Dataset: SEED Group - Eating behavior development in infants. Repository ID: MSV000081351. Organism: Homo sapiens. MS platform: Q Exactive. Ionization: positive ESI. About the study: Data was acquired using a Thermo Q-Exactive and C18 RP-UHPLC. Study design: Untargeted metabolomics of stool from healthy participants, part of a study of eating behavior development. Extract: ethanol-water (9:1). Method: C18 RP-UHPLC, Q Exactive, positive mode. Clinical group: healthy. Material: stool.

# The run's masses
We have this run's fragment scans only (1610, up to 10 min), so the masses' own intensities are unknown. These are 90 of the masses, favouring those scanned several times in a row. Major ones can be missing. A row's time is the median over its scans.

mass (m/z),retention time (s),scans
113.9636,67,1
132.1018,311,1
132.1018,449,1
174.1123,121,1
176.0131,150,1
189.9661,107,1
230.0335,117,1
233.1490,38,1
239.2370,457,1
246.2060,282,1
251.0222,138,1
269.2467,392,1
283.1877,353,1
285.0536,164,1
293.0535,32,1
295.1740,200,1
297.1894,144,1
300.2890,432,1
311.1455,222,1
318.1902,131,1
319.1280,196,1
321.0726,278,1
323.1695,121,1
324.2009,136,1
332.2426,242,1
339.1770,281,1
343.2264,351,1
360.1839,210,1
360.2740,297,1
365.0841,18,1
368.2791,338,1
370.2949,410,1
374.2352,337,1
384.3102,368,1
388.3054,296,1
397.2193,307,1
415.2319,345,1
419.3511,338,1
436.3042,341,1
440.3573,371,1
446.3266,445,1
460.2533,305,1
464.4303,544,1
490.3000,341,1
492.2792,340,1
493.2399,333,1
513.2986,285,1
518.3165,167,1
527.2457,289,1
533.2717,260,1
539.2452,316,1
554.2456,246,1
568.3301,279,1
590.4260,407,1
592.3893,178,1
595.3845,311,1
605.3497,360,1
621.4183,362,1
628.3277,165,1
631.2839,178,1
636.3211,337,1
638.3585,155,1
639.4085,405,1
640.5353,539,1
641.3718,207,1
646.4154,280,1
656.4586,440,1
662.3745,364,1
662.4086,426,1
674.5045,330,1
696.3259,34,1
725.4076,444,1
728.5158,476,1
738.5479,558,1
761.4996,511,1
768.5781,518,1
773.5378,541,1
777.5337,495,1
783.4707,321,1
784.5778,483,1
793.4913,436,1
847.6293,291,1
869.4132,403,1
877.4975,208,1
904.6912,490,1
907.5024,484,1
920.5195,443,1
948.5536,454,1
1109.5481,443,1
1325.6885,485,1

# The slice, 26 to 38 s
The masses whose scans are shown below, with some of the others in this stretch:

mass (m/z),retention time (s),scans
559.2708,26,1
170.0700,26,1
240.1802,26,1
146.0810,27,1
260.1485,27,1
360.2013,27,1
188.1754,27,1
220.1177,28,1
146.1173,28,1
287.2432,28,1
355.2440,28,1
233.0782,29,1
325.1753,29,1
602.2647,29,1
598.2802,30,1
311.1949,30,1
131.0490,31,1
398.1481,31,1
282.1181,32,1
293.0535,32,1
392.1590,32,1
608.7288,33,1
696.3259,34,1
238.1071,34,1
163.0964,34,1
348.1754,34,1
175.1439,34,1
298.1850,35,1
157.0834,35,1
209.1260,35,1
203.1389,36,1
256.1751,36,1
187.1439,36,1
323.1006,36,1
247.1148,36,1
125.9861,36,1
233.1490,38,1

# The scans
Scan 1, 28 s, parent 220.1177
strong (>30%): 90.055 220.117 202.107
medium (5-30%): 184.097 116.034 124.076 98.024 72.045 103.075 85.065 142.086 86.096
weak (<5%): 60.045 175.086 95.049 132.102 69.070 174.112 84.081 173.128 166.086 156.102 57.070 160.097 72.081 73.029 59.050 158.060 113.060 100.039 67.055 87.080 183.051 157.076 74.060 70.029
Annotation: Neutral formula C9H17NO5 ([M+H]+); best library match pantothenic acid, SMILES CC(C)(CO)C(O)C(=O)NCCC(=O)O. Class: Organooxygen compounds.
Peaks: 220.117 = C9H18NO5+ (precursor) | 202.107 = C9H16NO4+ (loss of H2O) | 184.097 = C9H14NO3+ (loss of 2 H2O) | 174.112 = C8H16NO3+ (loss of CH2O2) | 166.086 = C9H12NO2+ (loss of 3 H2O) | 160.097 = C7H14NO3+ from *CNC(=O)C(O)C(C)(C)CO | 156.102 = C8H14NO2+ (loss of CH2O2 + H2O) | 142.086 = C7H12NO2+ (loss of C2H6O3) | 124.076 = C7H10NO+ | 116.034 = C4H6NO3+ from *C(=O)NCCC(=O)O | 113.060 = C6H9O2+ | 103.075 = C5H11O2+ from *C(O)C(C)(C)CO | 100.039 = C4H6NO2+ | 98.024 = C4H4NO2+ | 95.049 = C6H7O+ | 90.055 = C3H8NO2+ | 87.080 = C5H11O+ | 86.096 = C5H12N+ | 85.065 = C5H9O+ | 73.029 = C3H5O2+ | 72.045 = C3H6NO+ | 70.029 = C3H4NO+ | 69.070 = C5H9+ | 67.055 = C5H7+ | 59.050 = C3H7O+ | 57.070 = C4H9+

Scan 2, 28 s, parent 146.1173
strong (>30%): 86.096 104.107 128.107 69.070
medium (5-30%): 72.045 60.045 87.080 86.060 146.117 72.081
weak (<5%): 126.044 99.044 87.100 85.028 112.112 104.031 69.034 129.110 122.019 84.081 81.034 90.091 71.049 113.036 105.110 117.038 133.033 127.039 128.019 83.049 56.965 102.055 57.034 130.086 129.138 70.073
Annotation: Ion formula C7H16NO2+; adduct and structure open. Estimated probability 1.00.
Peaks: 146.117 = C7H16NO2+ (precursor) | 128.107 = C7H14NO+ (loss of H2O) | 104.107 = C5H14NO+ (loss of C2H2O) | 87.080 = C5H11O+ (loss of C2H5NO) | 86.096 = C5H12N+ (loss of C2H4O2) | 86.060 = C4H8NO+ (loss of C3H8O) | 72.081 = C4H10N+ (loss of C3H6O2) | 72.045 = C3H6NO+ (loss of C4H10O) | 69.070 = C5H9+ (loss of C2H7NO2) | 60.045 = C2H6NO+ (loss of C5H10O)

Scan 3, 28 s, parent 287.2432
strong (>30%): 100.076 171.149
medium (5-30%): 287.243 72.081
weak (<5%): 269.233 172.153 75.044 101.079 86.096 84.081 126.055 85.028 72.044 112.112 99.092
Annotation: [M+H]+ of C14H30N4O2, probably N1,N12-Diacetylspermine, CC(=O)NCCCNCCCCNCCCNC(C)=O. Estimated probability 0.73. Class: Carboximidic acids and derivatives.
Peaks: 287.243 = C14H31N4O2+ (precursor) | 269.233 = C14H29N4O+ (loss of H2O) | 171.149 = C9H19N2O+ from *CCCCNCCCNC(C)=O | 100.076 = C5H10NO+ from *CCCNC(C)=O | 72.081 = C4H10N+
Chance of each structure for C14H30N4O2 [M+H]+: N1,N12-Diacetylspermine, CC(=O)NCCCNCCCCNCCCNC(C)=O 0.73 | something else 0.27

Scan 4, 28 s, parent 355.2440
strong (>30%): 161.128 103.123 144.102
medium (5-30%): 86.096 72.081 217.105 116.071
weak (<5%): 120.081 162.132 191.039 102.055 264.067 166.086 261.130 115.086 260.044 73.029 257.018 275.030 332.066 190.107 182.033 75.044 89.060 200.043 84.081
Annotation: Low-mass fragments fit 161.128 C7H17N2O2+, 144.102 C7H14NO2+, 116.071 C5H10NO2+, 103.123 C5H15N2+, 86.096 C5H12N+, 72.081 C4H10N+. Possible markers: 86.096 (leucine or isoleucine immonium).

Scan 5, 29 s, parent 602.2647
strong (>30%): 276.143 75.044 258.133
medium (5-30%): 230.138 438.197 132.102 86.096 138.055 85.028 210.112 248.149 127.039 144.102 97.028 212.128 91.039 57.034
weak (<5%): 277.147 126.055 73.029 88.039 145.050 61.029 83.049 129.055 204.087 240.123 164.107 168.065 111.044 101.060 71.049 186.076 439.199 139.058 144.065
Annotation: Ion formula C24H44NO16+; adduct and structure open. Estimated probability 0.92.
Peaks: 438.197 = C18H32NO11+ | 276.143 = C12H22NO6+ | 258.133 = C12H20NO5+ | 248.149 = C11H22NO5+ | 230.138 = C11H20NO4+ | 212.128 = C11H18NO3+ | 210.112 = C11H16NO3+ | 145.050 = C6H9O4+ | 144.102 = C7H14NO2+ | 138.055 = C7H8NO2+ | 132.102 = C6H14NO2+ | 127.039 = C6H7O3+ | 126.055 = C6H8NO2+ | 97.028 = C5H5O2+ | 91.039 = C3H7O3+ | 88.039 = C3H6NO2+ | 86.096 = C5H12N+ | 85.028 = C4H5O2+ | 75.044 = C3H7O2+ | 73.029 = C3H5O2+ | 61.029 = C2H5O2+ | 57.034 = C3H5O+

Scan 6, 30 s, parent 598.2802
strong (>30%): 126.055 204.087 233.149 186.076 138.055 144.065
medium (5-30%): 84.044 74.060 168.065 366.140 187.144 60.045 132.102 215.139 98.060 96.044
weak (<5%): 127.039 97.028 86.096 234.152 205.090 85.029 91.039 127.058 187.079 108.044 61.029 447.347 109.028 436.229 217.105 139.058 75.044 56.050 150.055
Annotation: Likely formula C24H43N3O14 ([M+H]+, ion C24H44N3O14+). Estimated probability 1.00. Class: Organooxygen compounds.
Peaks: 366.140 = C14H24NO10+ | 233.149 = C10H21N2O4+ | 215.139 = C10H19N2O3+ | 204.087 = C8H14NO5+ | 187.144 = C9H19N2O2+ | 186.076 = C8H12NO4+ | 168.065 = C8H10NO3+ | 144.065 = C6H10NO3+ | 138.055 = C7H8NO2+ | 132.102 = C6H14NO2+ | 126.055 = C6H8NO2+ | 98.060 = C5H8NO+ | 96.044 = C5H6NO+ | 84.044 = C4H6NO+ | 74.060 = C3H8NO+ | 60.045 = C2H6NO+
Chance of each structure for C24H43N3O14 [M+H]+: CCC(C)C(NC(=O)C(N)C(C)OC1OC(CO)C(O)C(OC2OC(CO)C(O)C(O)C2O)C1NC(C)=O)C(=O)O (in silico) 0.08 | CC(=O)NC1C(OC(C)C(N)C(=O)NC(CC(C)C)C(=O)O)OC(CO)C(O)C1OC1OC(CO)C(O)C(O)C1O (in silico) 0.04 | something else 0.88

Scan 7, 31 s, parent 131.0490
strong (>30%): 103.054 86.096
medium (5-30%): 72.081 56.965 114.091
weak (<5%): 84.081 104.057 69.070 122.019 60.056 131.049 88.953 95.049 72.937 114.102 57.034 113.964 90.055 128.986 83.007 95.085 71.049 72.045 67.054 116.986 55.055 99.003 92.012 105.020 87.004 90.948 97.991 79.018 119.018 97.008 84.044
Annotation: Precursor loses CO to 103.054. Low-mass fragments fit 103.054 C8H7+.

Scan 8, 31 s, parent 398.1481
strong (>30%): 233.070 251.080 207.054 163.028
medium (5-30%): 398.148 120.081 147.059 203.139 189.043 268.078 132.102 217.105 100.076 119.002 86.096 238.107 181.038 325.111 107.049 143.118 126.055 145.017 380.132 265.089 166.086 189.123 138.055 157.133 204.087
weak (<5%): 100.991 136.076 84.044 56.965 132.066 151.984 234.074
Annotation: Formula candidates: C16H24N5O5S+, score 0.09. Low-mass fragments fit 157.133 C8H17N2O+, 143.118 C7H15N2O+, 132.102 C6H14NO2+, 120.081 C8H10N+, 107.049 C7H7O+, 100.076 C5H10NO+, 86.096 C5H12N+. Possible markers: 120.081 (phenylalanine immonium).

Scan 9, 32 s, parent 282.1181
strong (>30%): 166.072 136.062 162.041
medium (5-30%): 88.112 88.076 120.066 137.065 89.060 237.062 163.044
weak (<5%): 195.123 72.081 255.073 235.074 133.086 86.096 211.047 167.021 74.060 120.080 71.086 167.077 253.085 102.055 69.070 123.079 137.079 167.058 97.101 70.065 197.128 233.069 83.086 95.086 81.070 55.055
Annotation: Ion formula probably C11H16N5O4+. This scan alone may not settle the call. Estimated probability 0.75.
Peaks: 237.062 = C9H9N4O4+ (loss of C2H7N) | 166.072 = C6H8N5O+ | 162.041 = C6H4N5O+ | 136.062 = C5H6N5+ | 120.066 = C4H10NO3+ | 89.060 = C4H9O2+ | 88.076 = C4H10NO+

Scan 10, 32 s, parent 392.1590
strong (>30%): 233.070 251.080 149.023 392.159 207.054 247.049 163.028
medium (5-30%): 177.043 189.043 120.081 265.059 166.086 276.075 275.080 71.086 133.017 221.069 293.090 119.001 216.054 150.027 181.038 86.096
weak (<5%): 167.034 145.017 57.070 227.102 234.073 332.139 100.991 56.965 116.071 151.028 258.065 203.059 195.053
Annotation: Low-mass fragments fit 120.081 C8H10N+, 86.096 C5H12N+, 71.086 C5H11+.

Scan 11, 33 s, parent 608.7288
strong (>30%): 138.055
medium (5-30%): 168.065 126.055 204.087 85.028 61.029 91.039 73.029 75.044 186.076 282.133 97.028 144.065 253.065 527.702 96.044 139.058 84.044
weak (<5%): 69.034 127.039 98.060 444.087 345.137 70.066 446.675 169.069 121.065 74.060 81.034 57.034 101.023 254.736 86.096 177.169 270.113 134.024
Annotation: Low-mass fragments fit 144.065 C6H10NO3+, 138.055 C7H8NO2+, 91.039 C3H7O3+, 85.028 C4H5O2+, 84.044 C4H6NO+, 75.044 C3H7O2+, 73.029 C3H5O2+, 61.029 C2H5O2+.

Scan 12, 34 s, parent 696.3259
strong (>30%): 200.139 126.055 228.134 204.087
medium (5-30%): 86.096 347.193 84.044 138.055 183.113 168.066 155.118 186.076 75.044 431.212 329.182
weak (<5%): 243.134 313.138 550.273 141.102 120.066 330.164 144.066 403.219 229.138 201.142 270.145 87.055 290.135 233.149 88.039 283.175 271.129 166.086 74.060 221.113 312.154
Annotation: Likely formula C28H49N5O15 ([M+H]+, ion C28H50N5O15+). Estimated probability 0.79.
Peaks: 550.273 = C22H40N5O11+ | 347.193 = C14H27N4O6+ | 329.182 = C14H25N4O5+ | 313.138 = C14H21N2O6+ | 243.134 = C11H19N2O4+ | 228.134 = C10H18N3O3+ | 204.087 = C8H14NO5+ | 200.139 = C9H18N3O2+ | 186.076 = C8H12NO4+ | 183.113 = C9H15N2O2+ | 168.066 = C8H10NO3+ | 155.118 = C8H15N2O+ | 141.102 = C7H13N2O+ | 138.055 = C7H8NO2+ | 126.055 = C6H8NO2+ | 120.066 = C4H10NO3+ | 86.096 = C5H12N+ | 84.044 = C4H6NO+ | 75.044 = C3H7O2+
Chance of each structure for C28H49N5O15 [M+H]+: CC(=O)NC1C(NC(=O)CC(N)C(=O)NC(CC(C)C)C(=O)NC(C(=O)O)C(C)OC2OC(C)C(O)C(O)C2O)OC(CO)C(O)C1O (in silico) 0.12 | something else 0.88

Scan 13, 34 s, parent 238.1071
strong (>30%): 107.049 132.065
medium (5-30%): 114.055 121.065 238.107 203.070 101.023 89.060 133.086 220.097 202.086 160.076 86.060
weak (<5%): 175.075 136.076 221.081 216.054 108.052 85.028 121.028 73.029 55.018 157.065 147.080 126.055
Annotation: Ion formula C12H16NO4+; adduct and structure open. Estimated probability 1.00.
Peaks: 238.107 = C12H16NO4+ (precursor) | 220.097 = C12H14NO3+ (loss of H2O) | 203.070 = C12H11O3+ (loss of H2O + NH3) | 202.086 = C12H12NO2+ (loss of 2 H2O) | 160.076 = C10H10NO+ (loss of C2H6O3) | 132.065 = C5H10NO3+ | 121.065 = C8H9O+ | 114.055 = C5H8NO2+ | 107.049 = C7H7O+ | 101.023 = C4H5O3+ | 89.060 = C4H9O2+ | 86.060 = C4H8NO+

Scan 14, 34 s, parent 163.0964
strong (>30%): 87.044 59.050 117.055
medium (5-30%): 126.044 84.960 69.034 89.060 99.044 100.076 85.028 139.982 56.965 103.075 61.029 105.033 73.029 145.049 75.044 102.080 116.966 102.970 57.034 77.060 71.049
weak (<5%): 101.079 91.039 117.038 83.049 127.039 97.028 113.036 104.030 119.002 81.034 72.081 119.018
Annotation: Likely formula C7H14O4 ([M+H]+, ion C7H15O4+). Estimated probability 0.92.
Peaks: 117.055 = C5H9O3+ (loss of C2H6O) | 103.075 = C5H11O2+ (loss of C2H4O2) | 99.044 = C5H7O2+ | 91.039 = C3H7O3+ (loss of C4H8O) | 89.060 = C4H9O2+ (loss of C3H6O2) | 87.044 = C4H7O2+ (loss of C3H8O2) | 85.028 = C4H5O2+ | 77.060 = C3H9O2+ (loss of C4H6O2) | 75.044 = C3H7O2+ (loss of C4H8O2) | 73.029 = C3H5O2+ (loss of C4H10O2) | 71.049 = C4H7O+ (loss of C3H8O3) | 69.034 = C4H5O+ | 61.029 = C2H5O2+ | 59.050 = C3H7O+ | 57.034 = C3H5O+
Chance of each structure for C7H14O4 [M+H]+: [(2S)-2-hydroxypropyl] (3R)-3-hydroxybutanoate, CC(O)COC(=O)CC(C)O 0.10 | CC(O)CC(=O)OCCCO (in silico) 0.07 | something else 0.83

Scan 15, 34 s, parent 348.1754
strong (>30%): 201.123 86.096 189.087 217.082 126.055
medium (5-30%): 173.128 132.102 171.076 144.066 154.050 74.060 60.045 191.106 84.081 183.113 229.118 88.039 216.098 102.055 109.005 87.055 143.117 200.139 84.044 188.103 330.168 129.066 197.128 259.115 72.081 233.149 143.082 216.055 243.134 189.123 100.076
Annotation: Likely formula C14H25N3O7 ([M+H]+, ion C14H26N3O7+). Estimated probability 0.96. Class: Polypeptides.
Peaks: 243.134 = C11H19N2O4+ | 233.149 = C10H21N2O4+ | 229.118 = C10H17N2O4+ | 217.082 = C8H13N2O5+ | 216.098 = C8H14N3O4+ | 201.123 = C9H17N2O3+ | 200.139 = C9H18N3O2+ | 197.128 = C10H17N2O2+ | 191.106 = C12H15O2+ | 189.123 = C8H17N2O3+ | 189.087 = C7H13N2O4+ | 188.103 = C7H14N3O3+ | 183.113 = C9H15N2O2+ | 173.128 = C8H17N2O2+ | 171.076 = C7H11N2O3+ | 154.050 = C7H8NO3+ | 144.066 = C6H10NO3+ | 143.117 = C7H15N2O+ | 143.082 = C6H11N2O2+ | 132.102 = C6H14NO2+ | 129.066 = C5H9N2O2+ | 126.055 = C6H8NO2+ | 102.055 = C4H8NO2+ | 100.076 = C5H10NO+ | 88.039 = C3H6NO2+ | 87.055 = C3H7N2O+ | 86.096 = C5H12N+ | 84.081 = C5H10N+ | 84.044 = C4H6NO+ | 74.060 = C3H8NO+ | 72.081 = C4H10N+ | 60.045 = C2H6NO+

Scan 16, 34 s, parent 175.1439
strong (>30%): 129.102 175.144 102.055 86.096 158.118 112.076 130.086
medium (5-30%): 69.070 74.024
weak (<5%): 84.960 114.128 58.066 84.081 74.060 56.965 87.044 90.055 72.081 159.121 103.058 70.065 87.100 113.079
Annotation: Likely formula C8H18N2O2 ([M+H]+, ion C8H19N2O2+). Estimated probability 0.74.
Peaks: 175.144 = C8H19N2O2+ (precursor) | 158.118 = C8H16NO2+ (loss of NH3) | 130.086 = C6H12NO2+ (loss of C2H7N) | 129.102 = C6H13N2O+ (loss of C2H6O) | 114.128 = C7H16N+ (loss of CH3NO2) | 112.076 = C6H10NO+ | 102.055 = C4H8NO2+ (loss of C4H11N) | 86.096 = C5H12N+ (loss of C3H7NO2) | 74.024 = C2H4NO2+ | 69.070 = C5H9+
Chance of each structure for C8H18N2O2 [M+H]+: ethyl N-(5-aminopentyl)carbamate, CCOC(=O)NCCCCCN 0.13 | CC(O)C(=O)NCCCCCN (in silico) 0.07 | something else 0.80

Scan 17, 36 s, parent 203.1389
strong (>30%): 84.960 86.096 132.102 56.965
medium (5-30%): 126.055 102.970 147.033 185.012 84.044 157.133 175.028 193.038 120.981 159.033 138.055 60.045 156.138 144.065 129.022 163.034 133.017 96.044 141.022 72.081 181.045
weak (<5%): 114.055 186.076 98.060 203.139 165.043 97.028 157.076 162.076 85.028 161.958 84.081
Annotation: Likely formula C9H18N2O3 ([M+H]+, ion C9H19N2O3+). Much of the strong signal is not assigned to this ion.

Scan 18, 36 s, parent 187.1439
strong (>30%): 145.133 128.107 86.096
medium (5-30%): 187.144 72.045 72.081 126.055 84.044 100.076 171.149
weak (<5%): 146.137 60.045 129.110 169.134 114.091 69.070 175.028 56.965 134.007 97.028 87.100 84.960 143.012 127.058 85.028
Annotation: Neutral formula C9H18N2O2 ([M+H]+); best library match N-(5-acetamidopentyl)acetamide, SMILES CC(=O)NCCCCCNC(C)=O. Class: Organic acids and derivatives > Carboxylic acids and derivatives.
Peaks: 187.144 = C9H19N2O2+ (precursor) | 169.134 = C9H17N2O+ (loss of H2O) | 145.133 = C7H17N2O+ (loss of C2H2O) | 128.107 = C7H14NO+ from *CCCCCNC(C)=O | 114.091 = C6H12NO+ from *CCCCNC(C)=O | 100.076 = C5H10NO+ from *CCCNC(C)=O | 97.028 = C5H5O2+ | 86.096 = C5H12N+ | 85.028 = C4H5O2+ | 84.044 = C4H6NO+ | 72.081 = C4H10N+ | 72.045 = C3H6NO+ | 69.070 = C5H9+ | 60.045 = C2H6NO+

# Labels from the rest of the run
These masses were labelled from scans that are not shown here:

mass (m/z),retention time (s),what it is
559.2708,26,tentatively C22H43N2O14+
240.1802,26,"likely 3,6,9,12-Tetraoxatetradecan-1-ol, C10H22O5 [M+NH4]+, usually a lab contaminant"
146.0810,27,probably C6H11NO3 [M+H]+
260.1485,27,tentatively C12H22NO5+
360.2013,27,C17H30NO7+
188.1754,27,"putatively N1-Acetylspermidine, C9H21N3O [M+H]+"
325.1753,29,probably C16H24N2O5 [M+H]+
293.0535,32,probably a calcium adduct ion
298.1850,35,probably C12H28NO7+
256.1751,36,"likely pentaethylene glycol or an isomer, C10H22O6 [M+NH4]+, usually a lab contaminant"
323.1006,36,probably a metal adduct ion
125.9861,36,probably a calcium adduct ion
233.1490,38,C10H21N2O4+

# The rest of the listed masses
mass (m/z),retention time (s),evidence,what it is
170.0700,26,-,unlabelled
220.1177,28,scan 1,"putatively pantothenic acid, C9H17NO5 [M+H]+"
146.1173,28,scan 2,C7H16NO2+
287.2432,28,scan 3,"likely N1,N12-Diacetylspermine, C14H30N4O2 [M+H]+"
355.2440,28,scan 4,unlabelled
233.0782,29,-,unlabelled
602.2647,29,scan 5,C24H44NO16+
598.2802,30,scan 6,probably C24H43N3O14 [M+H]+
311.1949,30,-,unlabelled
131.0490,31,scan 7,unlabelled
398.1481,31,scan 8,unlabelled
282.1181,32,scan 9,tentatively C11H16N5O4+
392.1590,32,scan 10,unlabelled
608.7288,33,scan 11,unlabelled
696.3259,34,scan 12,probably C28H49N5O15 [M+H]+
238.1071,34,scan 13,C12H16NO4+
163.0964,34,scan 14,probably C7H14O4 [M+H]+
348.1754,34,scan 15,probably C14H25N3O7 [M+H]+
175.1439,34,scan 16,probably C8H18N2O2 [M+H]+
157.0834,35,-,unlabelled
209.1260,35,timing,probably [M+Na]+ of the molecule that gives 187.1439 (putatively N-(5-acetamidopentyl)acetamide)
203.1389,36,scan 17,probably C9H18N2O3 [M+H]+ (the spectrum may be mixed)
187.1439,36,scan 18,"putatively N-(5-acetamidopentyl)acetamide, C9H18N2O2 [M+H]+"
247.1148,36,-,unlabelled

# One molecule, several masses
- At 36 s, 2 masses probably come from one molecule, putatively N-(5-acetamidopentyl)acetamide (C9H18N2O2): 187.1439 [M+H]+ and 209.1260 [M+Na]+.